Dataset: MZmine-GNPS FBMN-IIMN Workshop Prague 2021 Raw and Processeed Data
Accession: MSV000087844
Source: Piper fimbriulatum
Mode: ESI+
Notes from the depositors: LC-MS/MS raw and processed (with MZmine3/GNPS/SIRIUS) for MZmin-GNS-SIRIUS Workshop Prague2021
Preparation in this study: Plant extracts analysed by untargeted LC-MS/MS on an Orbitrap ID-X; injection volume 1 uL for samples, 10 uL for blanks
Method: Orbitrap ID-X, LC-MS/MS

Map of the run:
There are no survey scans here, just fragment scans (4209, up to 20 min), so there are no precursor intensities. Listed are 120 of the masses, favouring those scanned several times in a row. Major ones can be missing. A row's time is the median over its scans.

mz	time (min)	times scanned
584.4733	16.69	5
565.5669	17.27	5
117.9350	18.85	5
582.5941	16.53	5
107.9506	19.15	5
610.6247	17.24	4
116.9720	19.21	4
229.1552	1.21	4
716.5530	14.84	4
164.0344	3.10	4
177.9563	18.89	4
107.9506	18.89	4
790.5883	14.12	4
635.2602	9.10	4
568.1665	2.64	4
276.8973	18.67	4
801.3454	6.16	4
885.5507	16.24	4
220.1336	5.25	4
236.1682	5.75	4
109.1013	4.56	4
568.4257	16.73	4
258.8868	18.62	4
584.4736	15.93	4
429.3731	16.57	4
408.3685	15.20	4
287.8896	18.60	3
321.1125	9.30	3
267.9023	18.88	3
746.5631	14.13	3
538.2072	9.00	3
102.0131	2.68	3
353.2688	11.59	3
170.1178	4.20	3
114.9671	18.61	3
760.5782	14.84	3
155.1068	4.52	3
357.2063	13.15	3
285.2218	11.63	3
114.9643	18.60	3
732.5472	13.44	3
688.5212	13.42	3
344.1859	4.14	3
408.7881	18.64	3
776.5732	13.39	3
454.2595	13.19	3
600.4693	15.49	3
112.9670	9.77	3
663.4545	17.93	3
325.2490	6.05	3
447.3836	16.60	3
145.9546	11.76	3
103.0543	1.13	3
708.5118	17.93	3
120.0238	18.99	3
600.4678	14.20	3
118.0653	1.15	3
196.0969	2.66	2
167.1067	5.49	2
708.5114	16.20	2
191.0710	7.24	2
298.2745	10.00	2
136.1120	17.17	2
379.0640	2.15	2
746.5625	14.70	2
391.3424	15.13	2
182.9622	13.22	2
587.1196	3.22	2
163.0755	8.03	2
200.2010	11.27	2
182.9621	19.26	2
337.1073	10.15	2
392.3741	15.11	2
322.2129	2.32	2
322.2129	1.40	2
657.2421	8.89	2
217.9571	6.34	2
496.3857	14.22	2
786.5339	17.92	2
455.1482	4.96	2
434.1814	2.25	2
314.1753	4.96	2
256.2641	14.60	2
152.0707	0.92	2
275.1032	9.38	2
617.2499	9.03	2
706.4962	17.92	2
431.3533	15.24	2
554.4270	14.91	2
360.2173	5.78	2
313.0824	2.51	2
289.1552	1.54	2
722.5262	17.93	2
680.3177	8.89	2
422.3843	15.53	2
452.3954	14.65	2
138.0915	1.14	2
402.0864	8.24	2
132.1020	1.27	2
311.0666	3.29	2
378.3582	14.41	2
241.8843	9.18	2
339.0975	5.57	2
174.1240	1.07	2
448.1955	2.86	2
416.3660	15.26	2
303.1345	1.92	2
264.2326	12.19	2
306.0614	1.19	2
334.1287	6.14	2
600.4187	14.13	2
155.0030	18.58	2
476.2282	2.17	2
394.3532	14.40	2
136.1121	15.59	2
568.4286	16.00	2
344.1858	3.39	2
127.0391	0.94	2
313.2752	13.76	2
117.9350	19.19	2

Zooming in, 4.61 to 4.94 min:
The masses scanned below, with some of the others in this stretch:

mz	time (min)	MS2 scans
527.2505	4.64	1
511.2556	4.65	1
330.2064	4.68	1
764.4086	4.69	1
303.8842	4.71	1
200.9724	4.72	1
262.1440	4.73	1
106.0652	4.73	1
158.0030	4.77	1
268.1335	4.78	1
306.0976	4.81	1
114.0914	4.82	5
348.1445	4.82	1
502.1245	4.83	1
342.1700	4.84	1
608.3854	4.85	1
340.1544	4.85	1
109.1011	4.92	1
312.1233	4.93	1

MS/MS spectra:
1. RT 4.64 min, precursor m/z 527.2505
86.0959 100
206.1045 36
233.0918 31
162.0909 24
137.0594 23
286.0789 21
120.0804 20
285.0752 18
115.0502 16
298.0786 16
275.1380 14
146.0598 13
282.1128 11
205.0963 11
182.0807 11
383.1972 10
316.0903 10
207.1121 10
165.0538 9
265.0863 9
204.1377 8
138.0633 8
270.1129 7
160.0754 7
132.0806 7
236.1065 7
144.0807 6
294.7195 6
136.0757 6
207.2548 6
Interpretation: Tentative composition C27H35N4O7+.
Assigned peaks:
  86.0959 = C5H12N+
  115.0502 = C4H7N2O2+
  120.0804 = C8H10N+
  132.0806 = C9H10N+
  136.0757 = C8H10NO+
  137.0594 = C8H9O2+
  144.0807 = C10H10N+
  146.0598 = C9H8NO+
  160.0754 = C10H10NO+
  162.0909 = C10H12NO+
  165.0538 = C9H9O3+
  182.0807 = C9H12NO3+
  204.1377 = C13H18NO+
  205.0963 = C11H13N2O2+
  206.1045 = C11H14N2O2+•
  207.1121 = C11H15N2O2+
  233.0918 = C12H13N2O3+
  236.1065 = C16H14NO+
  275.1380 = C15H19N2O3+
  282.1128 = C17H16NO3+
  285.0752 = C16H13O5+
  286.0789 = C11H14N2O7+•
  298.0786 = C12H14N2O7+•

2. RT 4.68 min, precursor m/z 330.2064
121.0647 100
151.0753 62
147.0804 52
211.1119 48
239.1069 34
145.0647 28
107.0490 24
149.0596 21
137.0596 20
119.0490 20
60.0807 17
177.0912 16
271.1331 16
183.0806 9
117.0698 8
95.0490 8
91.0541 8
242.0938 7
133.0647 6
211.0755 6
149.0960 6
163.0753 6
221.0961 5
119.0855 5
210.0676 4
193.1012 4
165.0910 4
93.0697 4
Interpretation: Composition C20H28NO3+; not identified further.
Assigned peaks:
  60.0807 = C3H10N+
  91.0541 = C7H7+
  95.0490 = C6H7O+
  107.0490 = C7H7O+
  117.0698 = C9H9+
  119.0490 = C8H7O+
  119.0855 = C9H11+
  121.0647 = C8H9O+
  133.0647 = C9H9O+
  137.0596 = C8H9O2+
  145.0647 = C10H9O+
  147.0804 = C10H11O+
  149.0596 = C9H9O2+
  149.0960 = C10H13O+
  151.0753 = C9H11O2+
  163.0753 = C10H11O2+
  177.0912 = C11H13O2+
  183.0806 = C13H11O+
  211.1119 = C15H15O+
  271.1331 = C17H19O3+ (C3H9N lost)

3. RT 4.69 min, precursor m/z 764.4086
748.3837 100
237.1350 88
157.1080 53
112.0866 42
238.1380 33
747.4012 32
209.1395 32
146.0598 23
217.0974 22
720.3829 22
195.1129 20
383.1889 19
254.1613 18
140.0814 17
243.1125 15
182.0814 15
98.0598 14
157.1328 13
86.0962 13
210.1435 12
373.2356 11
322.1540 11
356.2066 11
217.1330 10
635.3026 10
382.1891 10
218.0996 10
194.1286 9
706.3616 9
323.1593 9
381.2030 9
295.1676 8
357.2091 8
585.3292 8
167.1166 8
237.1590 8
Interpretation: By mass alone: 157.1328 C8H17N2O+, 157.1080 C6H13N4O+, 140.0814 C6H10N3O+, 112.0866 C5H10N3+, 98.0598 C5H8NO+, 86.0962 C5H12N+.

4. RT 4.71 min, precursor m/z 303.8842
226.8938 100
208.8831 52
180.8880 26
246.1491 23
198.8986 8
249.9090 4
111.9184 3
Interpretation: Reads as inorganic or metal-containing ion.

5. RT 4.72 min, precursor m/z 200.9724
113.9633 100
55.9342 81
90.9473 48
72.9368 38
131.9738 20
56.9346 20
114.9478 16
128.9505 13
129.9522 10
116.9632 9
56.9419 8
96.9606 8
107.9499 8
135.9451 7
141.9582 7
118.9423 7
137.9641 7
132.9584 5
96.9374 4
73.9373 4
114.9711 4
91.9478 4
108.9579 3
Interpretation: Reads as inorganic or metal-containing ion.

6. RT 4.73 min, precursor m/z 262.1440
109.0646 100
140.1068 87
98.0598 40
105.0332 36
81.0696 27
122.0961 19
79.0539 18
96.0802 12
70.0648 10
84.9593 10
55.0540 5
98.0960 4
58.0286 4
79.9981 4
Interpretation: Composition C15H20NO3+; not identified further. Class: Benzene and substituted derivatives.
Assigned peaks:
  55.0540 = C4H7+
  70.0648 = C4H8N+
  79.0539 = C6H7+
  81.0696 = C6H9+
  96.0802 = C6H10N+
  98.0598 = C5H8NO+
  105.0332 = C7H5O+
  109.0646 = C7H9O+
  122.0961 = C8H12N+
  140.1068 = C8H14NO+

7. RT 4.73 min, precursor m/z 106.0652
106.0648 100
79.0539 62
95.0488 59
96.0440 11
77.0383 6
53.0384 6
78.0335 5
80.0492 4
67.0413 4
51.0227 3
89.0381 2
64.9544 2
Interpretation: Composition C7H8N+; not identified further.

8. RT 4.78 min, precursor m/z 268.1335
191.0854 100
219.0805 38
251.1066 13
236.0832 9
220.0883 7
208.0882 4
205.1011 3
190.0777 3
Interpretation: Composition C17H18NO2+; not identified further. Class: Aporphines.
Assigned peaks:
  191.0854 = C15H11+ (C2H7NO2 lost)
  219.0805 = C16H11O+
  251.1066 = C17H15O2+ (NH3 lost)

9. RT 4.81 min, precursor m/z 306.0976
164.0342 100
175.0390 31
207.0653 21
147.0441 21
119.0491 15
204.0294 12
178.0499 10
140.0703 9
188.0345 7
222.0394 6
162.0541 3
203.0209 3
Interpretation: Tentative composition C15H16NO6+.
Assigned peaks:
  119.0491 = C8H7O+
  140.0703 = C7H10NO2+
  147.0441 = C9H7O2+
  164.0342 = C8H6NO3+
  175.0390 = C10H7O3+
  178.0499 = C9H8NO3+
  188.0345 = C10H6NO3+
  204.0294 = C10H6NO4+
  207.0653 = C11H11O4+ (C4H5NO2 lost)
  222.0394 = C10H8NO5+ (C5H8O lost)

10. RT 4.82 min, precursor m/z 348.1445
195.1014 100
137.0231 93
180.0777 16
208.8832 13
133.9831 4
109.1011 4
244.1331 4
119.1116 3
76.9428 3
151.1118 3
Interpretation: Composition C18H22NO6+; not identified further.
Assigned peaks:
  137.0231 = C7H5O3+
  180.0777 = C10H12O3+•
  195.1014 = C11H15O3+

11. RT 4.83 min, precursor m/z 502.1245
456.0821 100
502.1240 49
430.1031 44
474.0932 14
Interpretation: Ranked ion formulas (unconfirmed): C26H20N3O8+, score 0.14. Neutral losses: C2H6O to 456.0821.

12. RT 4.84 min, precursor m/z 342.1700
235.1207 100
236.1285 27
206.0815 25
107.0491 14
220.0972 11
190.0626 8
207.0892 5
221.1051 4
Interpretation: Composition C20H24NO4+; not identified further.
Assigned peaks:
  107.0491 = C7H7O+
  206.0815 = C11H12NO3+
  220.0972 = C12H14NO3+
  235.1207 = C13H17NO3+•
  236.1285 = C13H18NO3+

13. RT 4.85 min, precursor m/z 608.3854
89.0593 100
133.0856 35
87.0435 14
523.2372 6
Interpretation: Best structure, with high confidence: HO-PEG13-OH, OCCOCCOCCOCCOCCOCCOCCOCCOCCOCCOCCOCCOCCO (C26H54O14, [M+NH4]+). Class: Organooxygen compounds.
Assigned peaks:
  87.0435 = C4H7O2+
  89.0593 = C4H9O2+
  133.0856 = C6H13O3+
Ranked candidates for C26H54O14 [M+NH4]+:
  HO-PEG13-OH, OCCOCCOCCOCCOCCOCCOCCOCCOCCOCCOCCOCCOCCO, p=0.96
  other, p=0.04

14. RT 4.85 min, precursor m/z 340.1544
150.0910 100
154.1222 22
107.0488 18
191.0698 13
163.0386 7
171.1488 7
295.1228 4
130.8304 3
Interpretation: C20H22NO4+ fits the precursor's mass; [M+H]+ of C20H21NO4. Structure not assigned.
Assigned peaks:
  107.0488 = C7H7O+
  150.0910 = C9H12NO+
  154.1222 = C9H16NO+
  163.0386 = C9H7O3+
  191.0698 = C11H11O3+

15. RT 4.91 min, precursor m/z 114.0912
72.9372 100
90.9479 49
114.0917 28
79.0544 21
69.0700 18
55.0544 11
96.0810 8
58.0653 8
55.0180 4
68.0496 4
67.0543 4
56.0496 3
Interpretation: Composition C6H12NO+; not identified further. Much of the strong signal is not assigned to this ion.

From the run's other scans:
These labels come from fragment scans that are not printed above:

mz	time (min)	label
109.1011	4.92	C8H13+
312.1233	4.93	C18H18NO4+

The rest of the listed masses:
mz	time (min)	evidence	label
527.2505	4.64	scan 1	tentatively C27H35N4O7+
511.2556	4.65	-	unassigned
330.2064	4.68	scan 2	C20H28NO3+
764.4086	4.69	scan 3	unassigned
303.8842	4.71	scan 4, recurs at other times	probably an inorganic or metal-containing ion (perhaps background, or a peak's tail)
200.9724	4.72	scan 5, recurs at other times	probably an inorganic or metal-containing ion (perhaps background, or a peak's tail)
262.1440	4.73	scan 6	C15H20NO3+
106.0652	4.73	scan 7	probably C7H8N+
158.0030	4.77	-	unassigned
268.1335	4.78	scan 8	C17H18NO2+
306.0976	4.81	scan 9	tentatively C15H16NO6+
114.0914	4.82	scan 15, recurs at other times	probably C6H12NO+ (the spectrum may be mixed) (perhaps background, or a peak's tail)
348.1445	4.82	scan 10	C18H22NO6+
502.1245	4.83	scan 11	unassigned
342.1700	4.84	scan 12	C20H24NO4+
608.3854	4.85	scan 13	HO-PEG13-OH, C26H54O14 [M+NH4]+, usually a lab contaminant
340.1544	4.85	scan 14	probably C20H21NO4 [M+H]+